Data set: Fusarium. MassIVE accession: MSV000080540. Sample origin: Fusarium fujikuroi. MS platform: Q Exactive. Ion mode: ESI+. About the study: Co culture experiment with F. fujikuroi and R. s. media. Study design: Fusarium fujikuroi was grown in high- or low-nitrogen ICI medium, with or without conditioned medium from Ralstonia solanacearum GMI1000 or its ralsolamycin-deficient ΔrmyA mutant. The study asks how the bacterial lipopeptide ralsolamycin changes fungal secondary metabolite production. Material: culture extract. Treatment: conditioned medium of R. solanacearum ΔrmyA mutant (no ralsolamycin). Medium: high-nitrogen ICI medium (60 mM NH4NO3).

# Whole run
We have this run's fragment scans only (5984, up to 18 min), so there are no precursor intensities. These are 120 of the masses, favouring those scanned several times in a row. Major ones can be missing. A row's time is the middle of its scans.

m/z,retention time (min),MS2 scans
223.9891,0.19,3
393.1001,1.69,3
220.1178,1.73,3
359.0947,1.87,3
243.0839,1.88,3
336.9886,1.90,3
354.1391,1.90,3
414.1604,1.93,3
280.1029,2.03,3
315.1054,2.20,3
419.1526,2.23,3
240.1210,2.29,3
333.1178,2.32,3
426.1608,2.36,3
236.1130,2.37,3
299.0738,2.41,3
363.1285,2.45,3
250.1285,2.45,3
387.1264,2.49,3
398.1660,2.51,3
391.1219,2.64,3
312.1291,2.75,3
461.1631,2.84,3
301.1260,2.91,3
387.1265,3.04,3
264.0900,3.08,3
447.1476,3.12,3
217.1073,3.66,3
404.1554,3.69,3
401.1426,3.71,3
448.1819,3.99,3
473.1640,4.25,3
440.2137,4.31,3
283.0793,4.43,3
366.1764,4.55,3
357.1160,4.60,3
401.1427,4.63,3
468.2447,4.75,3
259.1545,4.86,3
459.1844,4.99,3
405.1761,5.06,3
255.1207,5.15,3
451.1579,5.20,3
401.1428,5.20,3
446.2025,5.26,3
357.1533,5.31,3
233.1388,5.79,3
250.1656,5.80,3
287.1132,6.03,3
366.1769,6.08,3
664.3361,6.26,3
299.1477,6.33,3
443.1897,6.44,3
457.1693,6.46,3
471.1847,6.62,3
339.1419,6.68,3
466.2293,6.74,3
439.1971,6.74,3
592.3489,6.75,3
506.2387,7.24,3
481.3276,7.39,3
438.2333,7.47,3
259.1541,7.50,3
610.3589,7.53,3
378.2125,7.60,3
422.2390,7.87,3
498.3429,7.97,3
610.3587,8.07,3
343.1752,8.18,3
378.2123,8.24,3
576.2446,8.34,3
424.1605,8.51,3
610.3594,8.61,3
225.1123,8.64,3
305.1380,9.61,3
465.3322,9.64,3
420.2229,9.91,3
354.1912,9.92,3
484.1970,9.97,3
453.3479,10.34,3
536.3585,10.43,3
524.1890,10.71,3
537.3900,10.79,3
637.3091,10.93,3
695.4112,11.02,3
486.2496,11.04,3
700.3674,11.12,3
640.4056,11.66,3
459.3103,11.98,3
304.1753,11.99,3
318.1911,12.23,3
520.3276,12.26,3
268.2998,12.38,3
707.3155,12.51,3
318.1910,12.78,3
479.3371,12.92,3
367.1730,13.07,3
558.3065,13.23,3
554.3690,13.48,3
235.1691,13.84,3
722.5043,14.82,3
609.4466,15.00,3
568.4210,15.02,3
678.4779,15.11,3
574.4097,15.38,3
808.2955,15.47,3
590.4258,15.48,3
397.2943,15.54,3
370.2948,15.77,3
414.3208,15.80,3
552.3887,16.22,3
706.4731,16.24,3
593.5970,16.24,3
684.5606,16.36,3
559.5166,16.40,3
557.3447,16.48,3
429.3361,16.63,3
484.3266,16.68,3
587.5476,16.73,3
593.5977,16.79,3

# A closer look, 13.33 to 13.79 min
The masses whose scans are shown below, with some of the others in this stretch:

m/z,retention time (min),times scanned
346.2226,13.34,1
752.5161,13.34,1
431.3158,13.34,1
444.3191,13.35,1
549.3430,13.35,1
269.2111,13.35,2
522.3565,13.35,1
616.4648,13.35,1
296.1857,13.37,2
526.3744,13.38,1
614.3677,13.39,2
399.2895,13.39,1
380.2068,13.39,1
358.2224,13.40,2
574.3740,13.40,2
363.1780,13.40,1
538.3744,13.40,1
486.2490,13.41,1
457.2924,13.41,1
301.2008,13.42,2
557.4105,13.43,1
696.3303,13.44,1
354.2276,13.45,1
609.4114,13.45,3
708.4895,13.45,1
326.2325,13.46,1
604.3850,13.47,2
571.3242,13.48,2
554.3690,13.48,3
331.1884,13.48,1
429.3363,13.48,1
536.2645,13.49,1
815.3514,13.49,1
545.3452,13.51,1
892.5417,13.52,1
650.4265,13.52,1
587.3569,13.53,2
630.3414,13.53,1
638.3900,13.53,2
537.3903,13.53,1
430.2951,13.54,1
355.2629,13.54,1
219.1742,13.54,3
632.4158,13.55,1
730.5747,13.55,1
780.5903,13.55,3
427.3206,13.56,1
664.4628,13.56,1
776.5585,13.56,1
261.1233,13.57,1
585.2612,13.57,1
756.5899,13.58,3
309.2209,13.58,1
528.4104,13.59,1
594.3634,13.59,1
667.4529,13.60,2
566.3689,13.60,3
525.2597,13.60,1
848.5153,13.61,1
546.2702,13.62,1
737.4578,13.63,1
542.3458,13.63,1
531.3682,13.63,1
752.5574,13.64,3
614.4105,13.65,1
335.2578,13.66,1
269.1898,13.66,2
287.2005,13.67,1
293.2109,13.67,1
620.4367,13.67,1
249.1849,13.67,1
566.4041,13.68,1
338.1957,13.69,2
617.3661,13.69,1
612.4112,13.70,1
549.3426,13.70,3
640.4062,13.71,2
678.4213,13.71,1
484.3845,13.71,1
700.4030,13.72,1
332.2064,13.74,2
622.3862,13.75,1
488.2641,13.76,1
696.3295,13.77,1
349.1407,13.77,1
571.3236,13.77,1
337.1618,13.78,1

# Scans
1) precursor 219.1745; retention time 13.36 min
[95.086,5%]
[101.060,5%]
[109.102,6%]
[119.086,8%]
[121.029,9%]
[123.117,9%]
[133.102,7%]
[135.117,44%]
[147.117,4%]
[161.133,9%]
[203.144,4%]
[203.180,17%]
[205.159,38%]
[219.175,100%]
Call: Ion formula C15H23O+; adduct and structure open.
Peaks: 219.175 C15H23O+ (precursor); 205.159 C14H21O+ (CH2 lost); 203.144 C14H19O+ (CH4 lost); 161.133 C12H17+ (C3H6O lost); 147.117 C11H15+ (C4H8O lost); 135.117 C10H15+ (C5H8O lost); 133.102 C10H13+ (C5H10O lost); 123.117 C9H15+ (C6H8O lost); 119.086 C9H11+; 109.102 C8H13+; 95.086 C7H11+

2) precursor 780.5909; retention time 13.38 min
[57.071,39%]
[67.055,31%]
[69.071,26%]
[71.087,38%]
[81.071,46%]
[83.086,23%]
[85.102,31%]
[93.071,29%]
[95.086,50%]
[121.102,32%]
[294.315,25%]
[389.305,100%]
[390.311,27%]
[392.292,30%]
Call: Ion formula C45H83NO7P+; adduct and structure open. Class: Glycerophospholipids.
Peaks: 392.292 C20H43NO4P+; 389.305 C25H41O3+; 121.102 C9H13+; 95.086 C7H11+; 93.071 C7H9+; 85.102 C6H13+; 83.086 C6H11+; 81.071 C6H9+; 71.087 C5H11+; 69.071 C5H9+; 67.055 C5H7+; 57.071 C4H9+

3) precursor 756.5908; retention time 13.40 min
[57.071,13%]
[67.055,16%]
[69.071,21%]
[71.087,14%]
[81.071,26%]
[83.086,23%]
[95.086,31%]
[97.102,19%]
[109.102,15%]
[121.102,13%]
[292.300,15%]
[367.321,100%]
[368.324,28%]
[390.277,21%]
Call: Ion C43H83NO7P+, likely [M+H]+ of C43H82NO7P; structure open. Class: Glycerophospholipids.
Peaks: 390.277 C20H41NO4P+; 367.321 C23H43O3+; 292.300 C20H38N+; 121.102 C9H13+; 109.102 C8H13+; 97.102 C7H13+; 95.086 C7H11+; 83.086 C6H11+; 81.071 C6H9+; 71.087 C5H11+; 69.071 C5H9+; 67.055 C5H7+; 57.071 C4H9+

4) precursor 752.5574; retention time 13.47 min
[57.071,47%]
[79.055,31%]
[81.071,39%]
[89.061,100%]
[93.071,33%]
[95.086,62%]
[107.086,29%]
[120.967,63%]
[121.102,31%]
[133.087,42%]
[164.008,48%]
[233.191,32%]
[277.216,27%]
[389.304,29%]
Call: Probably PE O-36:2, C41H80NO7P, as [M+Na]+. Another ion of the same compound would help confirm this.
Peaks: 233.191 C16H25O+; 164.008 C2H8NNaO4P+; 121.102 C9H13+; 107.086 C8H11+; 95.086 C7H11+; 93.071 C7H9+; 81.071 C6H9+; 79.055 C6H7+; 57.071 C4H9+

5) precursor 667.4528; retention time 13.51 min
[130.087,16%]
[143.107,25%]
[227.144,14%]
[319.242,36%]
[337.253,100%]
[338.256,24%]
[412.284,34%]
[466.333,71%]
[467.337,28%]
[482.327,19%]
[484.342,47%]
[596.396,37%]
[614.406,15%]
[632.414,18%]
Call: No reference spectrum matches. Formula: undetermined.

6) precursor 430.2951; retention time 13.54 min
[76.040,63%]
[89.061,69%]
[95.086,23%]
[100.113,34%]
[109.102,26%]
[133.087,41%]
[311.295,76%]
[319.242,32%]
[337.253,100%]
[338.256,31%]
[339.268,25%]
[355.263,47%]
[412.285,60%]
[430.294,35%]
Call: Ion formula C26H40NO4+; adduct and structure open. Class: Steroids and steroid derivatives.
Peaks: 430.294 C26H40NO4+ (precursor); 412.285 C26H38NO3+ (H2O lost); 355.263 C24H35O2+ (C2H5NO2 lost); 339.268 C24H35O+ (C2H5NO3 lost); 337.253 C24H33O+ (C2H7NO3 lost); 319.242 C24H31+; 109.102 C8H13+; 100.113 C6H14N+; 95.086 C7H11+; 76.040 C2H6NO2+

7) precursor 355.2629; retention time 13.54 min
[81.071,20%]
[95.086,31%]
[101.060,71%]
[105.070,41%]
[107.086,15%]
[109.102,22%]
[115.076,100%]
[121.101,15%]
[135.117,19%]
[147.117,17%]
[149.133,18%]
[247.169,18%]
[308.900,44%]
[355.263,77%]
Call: Ion C24H35O2+, likely [M+H-2H2O]+ of C24H38O4; structure open.
Peaks: 355.263 C24H35O2+ (precursor); 247.169 C16H23O2+; 149.133 C11H17+; 147.117 C11H15+; 135.117 C10H15+; 121.101 C9H13+; 115.076 C6H11O2+; 109.102 C8H13+; 107.086 C8H11+; 105.070 C8H9+; 101.060 C5H9O2+; 95.086 C7H11+; 81.071 C6H9+

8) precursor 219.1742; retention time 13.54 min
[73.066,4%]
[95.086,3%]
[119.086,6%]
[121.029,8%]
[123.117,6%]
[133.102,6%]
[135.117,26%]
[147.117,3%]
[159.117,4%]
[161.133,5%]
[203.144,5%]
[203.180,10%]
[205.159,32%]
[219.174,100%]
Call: Ion formula C15H23O+; adduct and structure open.
Chance of each structure for C15H24O2 [M+H-H2O]+: 12% 2,6-di-tert-butyl-4-methoxyphenol, COc1cc(C(C)(C)C)c(O)c(C(C)(C)C)c1; 10% 3,5-Di-tert-butyl-4-hydroxybenzyl alcohol, CC(C)(C)c1cc(CO)cc(C(C)(C)C)c1O; 78% none of these
Peaks: 219.174 C15H23O+ (precursor); 205.159 C14H21O+ (CH2 lost); 203.144 C14H19O+ (CH4 lost); 161.133 C12H17+ (C3H6O lost); 159.117 C12H15+ (C3H8O lost); 147.117 C11H15+ (C4H8O lost); 135.117 C10H15+ (C5H8O lost); 133.102 C10H13+ (C5H10O lost); 123.117 C9H15+ (C6H8O lost); 119.086 C9H11+; 95.086 C7H11+; 73.066 C4H9O+

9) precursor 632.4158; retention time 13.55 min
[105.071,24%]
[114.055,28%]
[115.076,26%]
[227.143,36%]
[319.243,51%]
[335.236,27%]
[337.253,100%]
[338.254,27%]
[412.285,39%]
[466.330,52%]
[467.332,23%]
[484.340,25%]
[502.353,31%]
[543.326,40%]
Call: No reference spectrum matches. Formula: undetermined. Small ions: 114.055 C5H8NO2+, 105.071 C8H9+.

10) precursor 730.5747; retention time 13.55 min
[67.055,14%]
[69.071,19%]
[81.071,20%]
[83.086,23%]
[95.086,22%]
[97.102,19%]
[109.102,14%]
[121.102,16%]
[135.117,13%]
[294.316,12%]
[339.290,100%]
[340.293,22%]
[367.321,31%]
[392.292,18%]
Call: Ion formula C41H81NO7P+; adduct and structure open. Class: Glycerophospholipids.
Peaks: 392.292 C20H43NO4P+; 367.321 C23H43O3+; 339.290 C21H39O3+; 294.316 C20H40N+; 135.117 C10H15+; 121.102 C9H13+; 109.102 C8H13+; 97.102 C7H13+; 95.086 C7H11+; 83.086 C6H11+; 81.071 C6H9+; 69.071 C5H9+; 67.055 C5H7+

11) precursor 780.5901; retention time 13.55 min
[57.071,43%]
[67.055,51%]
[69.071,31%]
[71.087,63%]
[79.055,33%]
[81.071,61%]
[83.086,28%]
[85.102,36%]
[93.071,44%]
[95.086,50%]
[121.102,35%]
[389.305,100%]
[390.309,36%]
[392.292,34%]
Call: Ion formula C45H83NO7P+; adduct and structure open. Class: Glycerophospholipids.
Peaks: 392.292 C20H43NO4P+; 389.305 C25H41O3+; 121.102 C9H13+; 95.086 C7H11+; 93.071 C7H9+; 85.102 C6H13+; 83.086 C6H11+; 81.071 C6H9+; 79.055 C6H7+; 71.087 C5H11+; 69.071 C5H9+; 67.055 C5H7+; 57.071 C4H9+

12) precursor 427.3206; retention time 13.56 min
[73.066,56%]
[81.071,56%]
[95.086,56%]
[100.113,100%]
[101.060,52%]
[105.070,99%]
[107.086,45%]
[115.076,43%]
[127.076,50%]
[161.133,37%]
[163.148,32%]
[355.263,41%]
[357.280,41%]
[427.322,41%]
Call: Best ion formula, uncertain: C28H43O3+.
Peaks: 427.322 C28H43O3+ (precursor); 357.280 C24H37O2+ (C4H6O lost); 355.263 C24H35O2+ (C4H8O lost); 163.148 C12H19+; 161.133 C12H17+; 127.076 C7H11O2+; 115.076 C6H11O2+; 107.086 C8H11+; 105.070 C8H9+; 101.060 C5H9O2+; 95.086 C7H11+; 81.071 C6H9+; 73.066 C4H9O+

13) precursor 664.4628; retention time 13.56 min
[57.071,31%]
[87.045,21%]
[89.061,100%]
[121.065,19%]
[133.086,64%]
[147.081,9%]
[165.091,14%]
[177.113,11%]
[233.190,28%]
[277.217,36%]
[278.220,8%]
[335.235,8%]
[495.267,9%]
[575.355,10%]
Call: Ion C34H66NO11+, likely [M+NH4]+ of C34H62O11; structure open.
Chance of each structure for C34H62O11 [M+NH4]+: 48% Oxtoxynol-10, CC(C)(C)CC(C)(C)c1ccc(OCCOCCOCCOCCOCCOCCOCCOCCOCCOCCO)cc1; 10% CCCCCCCCc1ccc(OCCOCCOCCOCCOCCOCCOCCOCCOCCOCCO)cc1; 42% none of these
Peaks: 277.217 C18H29O2+; 233.190 C16H25O+; 177.113 C8H17O4+; 165.091 C10H13O2+; 147.081 C10H11O+; 133.086 C6H13O3+; 121.065 C8H9O+; 89.061 C4H9O2+; 87.045 C4H7O2+; 57.071 C4H9+

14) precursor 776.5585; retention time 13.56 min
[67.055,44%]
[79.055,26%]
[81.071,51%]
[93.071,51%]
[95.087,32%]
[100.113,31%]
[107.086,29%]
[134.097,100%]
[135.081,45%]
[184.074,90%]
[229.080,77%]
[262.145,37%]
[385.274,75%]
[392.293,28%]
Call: Best ion formula, uncertain: C45H79NO7P+. Class: Glycerophospholipids.
Peaks: 392.293 C20H43NO4P+; 262.145 C15H20NO3+; 184.074 C5H15NO4P+; 135.081 C9H11O+; 134.097 C9H12N+; 107.086 C8H11+; 100.113 C6H14N+; 95.087 C7H11+; 93.071 C7H9+; 81.071 C6H9+; 79.055 C6H7+; 67.055 C5H7+

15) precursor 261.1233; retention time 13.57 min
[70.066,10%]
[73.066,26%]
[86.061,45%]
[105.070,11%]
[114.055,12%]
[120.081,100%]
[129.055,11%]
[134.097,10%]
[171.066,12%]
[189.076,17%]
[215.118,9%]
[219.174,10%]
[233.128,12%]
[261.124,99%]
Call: Best ion formula, uncertain: C14H17N2O3+. Class: Carboxylic acids and derivatives.
Peaks: 261.124 C14H17N2O3+ (precursor); 233.128 C13H17N2O2+ (CO lost); 215.118 C13H15N2O+ (CH2O2 lost); 134.097 C9H12N+; 129.055 C6H9O3+; 120.081 C8H10N+; 114.055 C5H8NO2+; 105.070 C8H9+; 86.061 C4H8NO+; 73.066 C4H9O+; 70.066 C4H8N+

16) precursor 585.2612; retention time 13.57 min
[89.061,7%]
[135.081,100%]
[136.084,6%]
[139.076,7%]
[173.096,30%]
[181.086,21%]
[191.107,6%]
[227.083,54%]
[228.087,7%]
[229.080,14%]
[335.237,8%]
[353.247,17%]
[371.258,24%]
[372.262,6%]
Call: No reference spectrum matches. Formula: undetermined. Small ions: 89.061 C4H9O2+.

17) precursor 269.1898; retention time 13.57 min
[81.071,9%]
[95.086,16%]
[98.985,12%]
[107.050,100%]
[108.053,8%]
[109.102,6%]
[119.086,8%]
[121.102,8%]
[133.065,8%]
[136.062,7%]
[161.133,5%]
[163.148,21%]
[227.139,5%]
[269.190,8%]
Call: Ion formula C19H25O+; adduct and structure open.
Peaks: 269.190 C19H25O+ (precursor); 163.148 C12H19+; 161.133 C12H17+; 133.065 C9H9O+; 121.102 C9H13+; 119.086 C9H11+; 109.102 C8H13+; 107.050 C7H7O+; 95.086 C7H11+; 81.071 C6H9+

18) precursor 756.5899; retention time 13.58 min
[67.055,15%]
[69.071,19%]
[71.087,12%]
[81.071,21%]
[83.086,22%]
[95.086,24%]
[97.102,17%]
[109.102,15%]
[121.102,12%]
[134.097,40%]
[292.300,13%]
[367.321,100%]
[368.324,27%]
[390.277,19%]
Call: Ion C43H83NO7P+, likely [M+H]+ of C43H82NO7P; structure open. Class: Glycerophospholipids.
Peaks: 390.277 C20H41NO4P+; 367.321 C23H43O3+; 292.300 C20H38N+; 134.097 C9H12N+; 121.102 C9H13+; 109.102 C8H13+; 97.102 C7H13+; 95.086 C7H11+; 83.086 C6H11+; 81.071 C6H9+; 71.087 C5H11+; 69.071 C5H9+; 67.055 C5H7+

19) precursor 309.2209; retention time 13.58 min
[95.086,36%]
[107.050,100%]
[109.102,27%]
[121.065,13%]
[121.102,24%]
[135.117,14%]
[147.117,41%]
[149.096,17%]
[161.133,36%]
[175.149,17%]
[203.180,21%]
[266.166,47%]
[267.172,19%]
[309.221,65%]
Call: Best ion formula, uncertain: C22H29O+. Another ion of the same compound would help confirm this.
Peaks: 309.221 C22H29O+ (precursor); 266.166 C19H22O+•; 203.180 C15H23+; 175.149 C13H19+; 161.133 C12H17+; 149.096 C10H13O+; 147.117 C11H15+; 135.117 C10H15+; 121.102 C9H13+; 121.065 C8H9O+; 109.102 C8H13+; 107.050 C7H7O+; 95.086 C7H11+

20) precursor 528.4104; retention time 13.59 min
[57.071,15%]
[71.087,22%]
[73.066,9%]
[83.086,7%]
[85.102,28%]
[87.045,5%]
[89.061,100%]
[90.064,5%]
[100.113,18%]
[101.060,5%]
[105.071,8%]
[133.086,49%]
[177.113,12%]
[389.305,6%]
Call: Tentatively CCCCCCCCCCOCCOCCOCCOCCOCCOCCOCCOCCO or a related isomer (C26H54O9, [M+NH4]+). Class: Organooxygen compounds.
Peaks: 177.113 C8H17O4+; 133.086 C6H13O3+; 105.071 C8H9+; 101.060 C5H9O2+; 89.061 C4H9O2+; 87.045 C4H7O2+; 85.102 C6H13+; 83.086 C6H11+; 73.066 C4H9O+; 71.087 C5H11+; 57.071 C4H9+

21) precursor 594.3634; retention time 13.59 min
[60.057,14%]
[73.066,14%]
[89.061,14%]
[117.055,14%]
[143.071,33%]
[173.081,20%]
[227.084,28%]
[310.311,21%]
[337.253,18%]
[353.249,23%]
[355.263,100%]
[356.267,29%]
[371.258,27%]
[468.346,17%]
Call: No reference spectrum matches. Formula: undetermined. Small ions: 117.055 C5H9O3+, 89.061 C4H9O2+, 73.066 C4H9O+.

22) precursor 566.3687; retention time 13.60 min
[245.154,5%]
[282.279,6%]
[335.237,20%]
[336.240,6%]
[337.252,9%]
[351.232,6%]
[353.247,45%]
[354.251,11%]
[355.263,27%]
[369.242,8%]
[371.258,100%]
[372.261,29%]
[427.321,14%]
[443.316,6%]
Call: Ion C31H52NO8+, likely [M+NH4]+ of C31H48O8; structure open.
Chance of each structure for C31H48O8 [M+NH4]+: 16% CC(CCC(=O)O)C1CCC2C3C(=O)CC4CC(OC(=O)CCCCCC(=O)O)CCC4(C)C3CC(O)C12C (in silico); 4% CC(=O)OC1CC2CC(=O)CC(O)C2(C)C2CC(OC(C)=O)C3(C)C(C(C)CCC(=O)OC(C)C)CCC3C12; 80% none of these
Peaks: 443.316 C28H43O4+; 427.321 C28H43O3+; 371.258 C24H35O3+; 355.263 C24H35O2+; 282.279 C18H36NO+; 245.154 C16H21O2+

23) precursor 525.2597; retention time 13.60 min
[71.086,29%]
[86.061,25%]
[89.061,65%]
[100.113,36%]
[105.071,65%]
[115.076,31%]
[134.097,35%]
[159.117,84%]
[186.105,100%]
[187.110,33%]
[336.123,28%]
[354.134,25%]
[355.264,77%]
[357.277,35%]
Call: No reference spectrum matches. Formula: undetermined. Small ions: 159.117 C12H15+, 134.097 C9H12N+, 105.071 C8H9+, 100.113 C6H14N+, 89.061 C4H9O2+, 86.061 C4H8NO+, 71.086 C5H11+.

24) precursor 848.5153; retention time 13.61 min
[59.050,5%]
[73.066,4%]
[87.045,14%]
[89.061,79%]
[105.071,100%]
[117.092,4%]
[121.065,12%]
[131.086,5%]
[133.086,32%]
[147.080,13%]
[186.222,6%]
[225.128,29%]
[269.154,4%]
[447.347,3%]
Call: Ion C46H74NO13+, likely [M+NH4]+ of C46H70O13; structure open.
Chance of each structure for C46H70O13 [M+NH4]+: 11% CC(OCCOCCOCCOCCOCCOCCOCCOCCOCCOCCOCCOCCOc1ccc(C(C)c2ccccc2)cc1)c1ccccc1 (in silico); 89% none of these
Peaks: 269.154 C18H21O2+; 225.128 C16H17O+; 186.222 C12H28N+; 147.080 C10H11O+; 131.086 C10H11+; 121.065 C8H9O+; 117.092 C6H13O2+; 105.071 C8H9+; 87.045 C4H7O2+; 59.050 C3H7O+

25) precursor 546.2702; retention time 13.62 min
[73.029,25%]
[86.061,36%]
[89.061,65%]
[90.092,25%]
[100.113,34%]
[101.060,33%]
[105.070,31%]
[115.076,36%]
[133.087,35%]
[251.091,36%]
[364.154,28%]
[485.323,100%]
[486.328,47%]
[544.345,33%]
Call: Best ion formula, uncertain: C29H40NO9+. This spectrum alone may not be enough to confirm it.
Peaks: 364.154 C19H24O7+•; 133.087 C6H13O3+; 115.076 C6H11O2+; 105.070 C8H9+; 101.060 C5H9O2+; 89.061 C4H9O2+; 73.029 C3H5O2+

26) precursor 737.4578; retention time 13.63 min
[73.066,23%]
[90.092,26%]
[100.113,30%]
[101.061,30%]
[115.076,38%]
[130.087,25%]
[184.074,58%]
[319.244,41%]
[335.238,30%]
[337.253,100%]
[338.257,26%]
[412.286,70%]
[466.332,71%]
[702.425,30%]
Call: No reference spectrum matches. Formula: undetermined. Mass differences fit H2O + NH3 to 702.425. Small ions: 115.076 C6H11O2+, 101.061 C5H9O2+, 100.113 C6H14N+, 90.092 C4H12NO+, 73.066 C4H9O+.

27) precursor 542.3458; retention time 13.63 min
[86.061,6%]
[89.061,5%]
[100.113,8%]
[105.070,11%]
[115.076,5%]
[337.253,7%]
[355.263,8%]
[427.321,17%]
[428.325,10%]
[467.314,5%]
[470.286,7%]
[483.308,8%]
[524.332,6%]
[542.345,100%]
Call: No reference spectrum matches. Formula: undetermined. Mass differences fit C2H5NO2 to 467.314. Small ions: 105.070 C8H9+, 100.113 C6H14N+, 89.061 C4H9O2+, 86.061 C4H8NO+.

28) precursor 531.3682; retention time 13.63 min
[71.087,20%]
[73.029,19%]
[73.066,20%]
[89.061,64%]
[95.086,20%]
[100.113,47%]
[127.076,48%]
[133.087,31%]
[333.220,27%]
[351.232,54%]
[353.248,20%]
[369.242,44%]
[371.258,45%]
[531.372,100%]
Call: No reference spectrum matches. Formula: undetermined. Small ions: 100.113 C6H14N+, 95.086 C7H11+, 89.061 C4H9O2+, 73.066 C4H9O+, 73.029 C3H5O2+, 71.087 C5H11+.

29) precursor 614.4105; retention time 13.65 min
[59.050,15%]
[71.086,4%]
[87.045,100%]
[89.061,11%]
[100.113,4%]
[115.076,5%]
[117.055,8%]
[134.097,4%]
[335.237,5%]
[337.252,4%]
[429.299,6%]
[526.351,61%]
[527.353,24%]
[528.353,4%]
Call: Best ion formula, uncertain: C29H60NO12+.
Chance of each structure for C29H56O12 [M+NH4]+: 18% CCCCCCCCC(=O)OCCOCCOCCOCCOCCOCCOCCOCCOCCOC(C)=O; 82% none of these
Peaks: 526.351 C29H50O8+•; 337.252 C24H33O+; 335.237 C24H31O+; 117.055 C5H9O3+; 115.076 C6H11O2+; 89.061 C4H9O2+; 87.045 C4H7O2+; 71.086 C5H11+; 59.050 C3H7O+

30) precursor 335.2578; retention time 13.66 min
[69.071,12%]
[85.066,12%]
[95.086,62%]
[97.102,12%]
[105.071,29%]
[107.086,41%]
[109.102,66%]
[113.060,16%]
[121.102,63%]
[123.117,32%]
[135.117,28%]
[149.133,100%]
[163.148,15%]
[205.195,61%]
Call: Ion formula C21H35O3+; adduct and structure open.
Peaks: 205.195 C15H25+; 163.148 C12H19+; 149.133 C11H17+; 135.117 C10H15+; 123.117 C9H15+; 121.102 C9H13+; 113.060 C6H9O2+; 109.102 C8H13+; 107.086 C8H11+; 105.071 C8H9+; 97.102 C7H13+; 95.086 C7H11+; 85.066 C5H9O+; 69.071 C5H9+

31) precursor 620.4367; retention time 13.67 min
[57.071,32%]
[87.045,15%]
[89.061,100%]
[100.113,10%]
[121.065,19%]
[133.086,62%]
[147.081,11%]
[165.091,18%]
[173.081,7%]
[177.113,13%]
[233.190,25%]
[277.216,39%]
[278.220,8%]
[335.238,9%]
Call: Ion formula C32H62NO10+; adduct and structure open.
Peaks: 335.238 C24H31O+; 277.216 C18H29O2+; 233.190 C16H25O+; 177.113 C8H17O4+; 173.081 C8H13O4+; 165.091 C10H13O2+; 147.081 C10H11O+; 133.086 C6H13O3+; 121.065 C8H9O+; 89.061 C4H9O2+; 87.045 C4H7O2+; 57.071 C4H9+

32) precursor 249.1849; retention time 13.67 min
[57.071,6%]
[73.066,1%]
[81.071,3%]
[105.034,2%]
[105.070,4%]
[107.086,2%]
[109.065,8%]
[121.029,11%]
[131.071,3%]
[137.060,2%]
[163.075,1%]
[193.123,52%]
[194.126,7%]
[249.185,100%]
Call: Likely 3',5'-Bis(tert-butyl)-4'-hydroxyacetophenone, CC(=O)c1cc(C(C)(C)C)c(O)c(C(C)(C)C)c1 (C16H24O2, [M+H]+).
Chance of each structure for C16H24O2 [M+H]+: 80% 3',5'-Bis(tert-butyl)-4'-hydroxyacetophenone, CC(=O)c1cc(C(C)(C)C)c(O)c(C(C)(C)C)c1; 4% 1-(3,5-dibutyl-4-hydroxyphenyl)ethanone, CCCCc1cc(C(C)=O)cc(CCCC)c1O; 16% none of these
Peaks: 249.185 C16H25O2+ (precursor); 193.123 C12H17O2+ (C4H8 lost); 137.060 C8H9O2+; 121.029 C7H5O2+; 109.065 C7H9O+; 105.070 C8H9+; 81.071 C6H9+; 57.071 C4H9+

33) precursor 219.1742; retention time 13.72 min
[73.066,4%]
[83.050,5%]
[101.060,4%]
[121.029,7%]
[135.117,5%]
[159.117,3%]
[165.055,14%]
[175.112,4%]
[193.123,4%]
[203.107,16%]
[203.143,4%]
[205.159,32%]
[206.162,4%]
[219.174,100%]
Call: Ion formula C15H23O+; adduct and structure open.
Chance of each structure for C15H24O2 [M+H-H2O]+: 12% 2,6-di-tert-butyl-4-methoxyphenol, COc1cc(C(C)(C)C)c(O)c(C(C)(C)C)c1; 10% 3,5-Di-tert-butyl-4-hydroxybenzyl alcohol, CC(C)(C)c1cc(CO)cc(C(C)(C)C)c1O; 78% none of these
Peaks: 219.174 C15H23O+ (precursor); 205.159 C14H21O+ (CH2 lost); 203.143 C14H19O+ (CH4 lost); 175.112 C12H15O+ (C3H8 lost); 159.117 C12H15+ (C3H8O lost); 135.117 C10H15+ (C5H8O lost); 83.050 C5H7O+; 73.066 C4H9O+

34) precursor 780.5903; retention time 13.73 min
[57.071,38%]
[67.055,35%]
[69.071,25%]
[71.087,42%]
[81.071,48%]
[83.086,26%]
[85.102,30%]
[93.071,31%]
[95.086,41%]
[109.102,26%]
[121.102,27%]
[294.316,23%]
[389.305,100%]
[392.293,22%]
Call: Ion formula C45H83NO7P+; adduct and structure open. Class: Glycerophospholipids.
Peaks: 392.293 C20H43NO4P+; 389.305 C25H41O3+; 294.316 C20H40N+; 121.102 C9H13+; 109.102 C8H13+; 95.086 C7H11+; 93.071 C7H9+; 85.102 C6H13+; 83.086 C6H11+; 81.071 C6H9+; 71.087 C5H11+; 69.071 C5H9+; 67.055 C5H7+; 57.071 C4H9+

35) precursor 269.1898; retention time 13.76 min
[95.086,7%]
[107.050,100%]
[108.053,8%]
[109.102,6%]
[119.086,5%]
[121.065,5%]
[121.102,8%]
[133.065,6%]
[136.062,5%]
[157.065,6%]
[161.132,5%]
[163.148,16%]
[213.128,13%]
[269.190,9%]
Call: Ion formula C19H25O+; adduct and structure open.
Peaks: 269.190 C19H25O+ (precursor); 213.128 C15H17O+ (C4H8 lost); 163.148 C12H19+; 161.132 C12H17+; 157.065 C11H9O+; 133.065 C9H9O+; 121.102 C9H13+; 121.065 C8H9O+; 119.086 C9H11+; 109.102 C8H13+; 107.050 C7H7O+; 95.086 C7H11+

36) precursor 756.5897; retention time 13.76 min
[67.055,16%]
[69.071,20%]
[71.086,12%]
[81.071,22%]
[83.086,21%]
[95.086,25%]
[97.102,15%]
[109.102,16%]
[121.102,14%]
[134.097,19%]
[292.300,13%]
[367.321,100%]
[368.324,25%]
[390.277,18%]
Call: Ion C43H83NO7P+, likely [M+H]+ of C43H82NO7P; structure open. Class: Glycerophospholipids.
Peaks: 390.277 C20H41NO4P+; 367.321 C23H43O3+; 292.300 C20H38N+; 134.097 C9H12N+; 121.102 C9H13+; 109.102 C8H13+; 97.102 C7H13+; 95.086 C7H11+; 83.086 C6H11+; 81.071 C6H9+; 71.086 C5H11+; 69.071 C5H9+; 67.055 C5H7+

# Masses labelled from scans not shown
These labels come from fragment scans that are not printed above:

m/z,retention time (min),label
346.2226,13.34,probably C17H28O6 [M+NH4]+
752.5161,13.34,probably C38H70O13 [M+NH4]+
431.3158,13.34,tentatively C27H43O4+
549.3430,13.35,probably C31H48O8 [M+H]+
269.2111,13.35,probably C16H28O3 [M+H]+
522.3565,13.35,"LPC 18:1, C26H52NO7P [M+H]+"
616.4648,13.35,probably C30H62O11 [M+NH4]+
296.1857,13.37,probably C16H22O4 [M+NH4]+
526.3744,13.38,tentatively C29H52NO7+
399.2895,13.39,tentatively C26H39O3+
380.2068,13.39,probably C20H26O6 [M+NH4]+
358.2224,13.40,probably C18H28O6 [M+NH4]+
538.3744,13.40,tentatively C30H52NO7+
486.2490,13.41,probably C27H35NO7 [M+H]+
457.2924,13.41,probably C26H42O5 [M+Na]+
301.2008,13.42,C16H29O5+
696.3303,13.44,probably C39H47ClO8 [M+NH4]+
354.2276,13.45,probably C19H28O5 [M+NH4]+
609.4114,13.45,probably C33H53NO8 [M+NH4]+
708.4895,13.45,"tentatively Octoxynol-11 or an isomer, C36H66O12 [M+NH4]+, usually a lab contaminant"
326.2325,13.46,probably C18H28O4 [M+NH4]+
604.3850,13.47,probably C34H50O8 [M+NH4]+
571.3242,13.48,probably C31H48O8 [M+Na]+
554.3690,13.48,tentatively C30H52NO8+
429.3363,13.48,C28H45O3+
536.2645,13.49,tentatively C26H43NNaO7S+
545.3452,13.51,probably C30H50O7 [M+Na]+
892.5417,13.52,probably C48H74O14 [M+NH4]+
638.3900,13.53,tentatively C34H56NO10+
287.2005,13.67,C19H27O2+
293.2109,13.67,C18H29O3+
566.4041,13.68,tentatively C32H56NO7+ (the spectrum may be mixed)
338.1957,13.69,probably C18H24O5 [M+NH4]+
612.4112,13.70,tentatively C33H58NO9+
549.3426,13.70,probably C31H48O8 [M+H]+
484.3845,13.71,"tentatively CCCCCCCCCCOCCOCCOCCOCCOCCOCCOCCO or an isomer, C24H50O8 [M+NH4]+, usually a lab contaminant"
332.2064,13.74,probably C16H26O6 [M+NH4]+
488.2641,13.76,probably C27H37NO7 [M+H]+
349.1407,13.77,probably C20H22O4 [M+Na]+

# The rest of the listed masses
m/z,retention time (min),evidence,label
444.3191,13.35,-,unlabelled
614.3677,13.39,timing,probably [M+Na]+ of the molecule that gives 609.4114 (C33H53NO8)
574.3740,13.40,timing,probably [M+H-H2O]+ of the molecule that gives 609.4114 (C33H53NO8)
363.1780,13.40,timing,probably [M+Na]+ of the molecule that gives 358.2224 (C18H28O6)
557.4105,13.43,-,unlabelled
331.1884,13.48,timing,probably [M+Na]+ of the molecule that gives 326.2325 (C18H28O4)
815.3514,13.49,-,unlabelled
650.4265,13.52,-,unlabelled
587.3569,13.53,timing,probably [M+H]+ of the molecule that gives 604.3850 (C34H50O8)
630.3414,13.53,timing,probably [M+K]+ of the molecule that gives 609.4114 (C33H53NO8)
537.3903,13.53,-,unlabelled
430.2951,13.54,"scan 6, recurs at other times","C26H40NO4+ (perhaps background, or a peak's tail)"
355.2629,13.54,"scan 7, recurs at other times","probably C24H38O4 [M+H-2H2O]+ (perhaps background, or a peak's tail)"
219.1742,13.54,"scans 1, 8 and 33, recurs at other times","C15H23O+ (perhaps background, or a peak's tail)"
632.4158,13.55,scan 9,unlabelled
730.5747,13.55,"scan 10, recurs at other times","C41H81NO7P+ (perhaps background, or a peak's tail)"
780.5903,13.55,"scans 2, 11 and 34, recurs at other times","C45H83NO7P+ (perhaps background, or a peak's tail)"
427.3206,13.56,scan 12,tentatively C28H43O3+
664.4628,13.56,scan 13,probably C34H62O11 [M+NH4]+
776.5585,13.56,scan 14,tentatively C45H79NO7P+
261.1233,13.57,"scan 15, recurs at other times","tentatively C14H17N2O3+ (perhaps background, or a peak's tail)"
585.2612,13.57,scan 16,unlabelled
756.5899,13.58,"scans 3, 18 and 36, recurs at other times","probably C43H82NO7P [M+H]+ (perhaps background, or a peak's tail)"
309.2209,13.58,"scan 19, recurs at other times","tentatively C22H29O+ (perhaps background, or a peak's tail)"
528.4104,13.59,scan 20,"tentatively CCCCCCCCCCOCCOCCOCCOCCOCCOCCOCCOCCO or an isomer, C26H54O9 [M+NH4]+, usually a lab contaminant"
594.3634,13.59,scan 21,unlabelled
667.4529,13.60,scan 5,unlabelled
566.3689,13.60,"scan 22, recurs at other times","probably C31H48O8 [M+NH4]+ (perhaps background, or a peak's tail)"
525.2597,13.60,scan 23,unlabelled
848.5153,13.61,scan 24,probably C46H70O13 [M+NH4]+
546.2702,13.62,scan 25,tentatively C29H40NO9+
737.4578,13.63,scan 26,unlabelled
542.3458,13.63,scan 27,unlabelled
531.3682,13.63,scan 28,unlabelled
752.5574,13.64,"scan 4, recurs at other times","likely PE O-36:2, C41H80NO7P [M+Na]+ (perhaps background, or a peak's tail)"
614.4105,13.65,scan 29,tentatively C29H60NO12+
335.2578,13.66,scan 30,C21H35O3+
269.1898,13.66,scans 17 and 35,C19H25O+
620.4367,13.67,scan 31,C32H62NO10+
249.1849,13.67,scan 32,"likely 3',5'-Bis(tert-butyl)-4'-hydroxyacetophenone, C16H24O2 [M+H]+, usually a lab contaminant"
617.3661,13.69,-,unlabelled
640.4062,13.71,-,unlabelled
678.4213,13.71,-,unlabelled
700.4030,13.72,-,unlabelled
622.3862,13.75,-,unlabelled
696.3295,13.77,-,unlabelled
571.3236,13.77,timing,probably [M+Na]+ of the molecule that gives 549.3426 (C31H48O8)
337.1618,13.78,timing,probably [M+Na]+ of the molecule that gives 332.2064 (C16H26O6)

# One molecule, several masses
- At 13.40 min, 2 masses probably come from one molecule, C18H28O6: 358.2224 [M+NH4]+ and 363.1780 [M+Na]+.
- At 13.45 min, 4 masses probably come from one molecule, C33H53NO8: 609.4114 [M+NH4]+, 614.3677 [M+Na]+, 630.3414 [M+K]+ and 574.3740 [M+H-H2O]+.
- At 13.46 min, 2 masses probably come from one molecule, C18H28O4: 326.2325 [M+NH4]+ and 331.1884 [M+Na]+.
- At 13.47 min, 2 masses probably come from one molecule, C34H50O8: 604.3850 [M+NH4]+ and 587.3569 [M+H]+.
- At 13.70 min, 2 masses probably come from one molecule, C31H48O8: 549.3426 [M+H]+ and 571.3236 [M+Na]+.
- At 13.74 min, 2 masses probably come from one molecule, C16H26O6: 332.2064 [M+NH4]+ and 337.1618 [M+Na]+.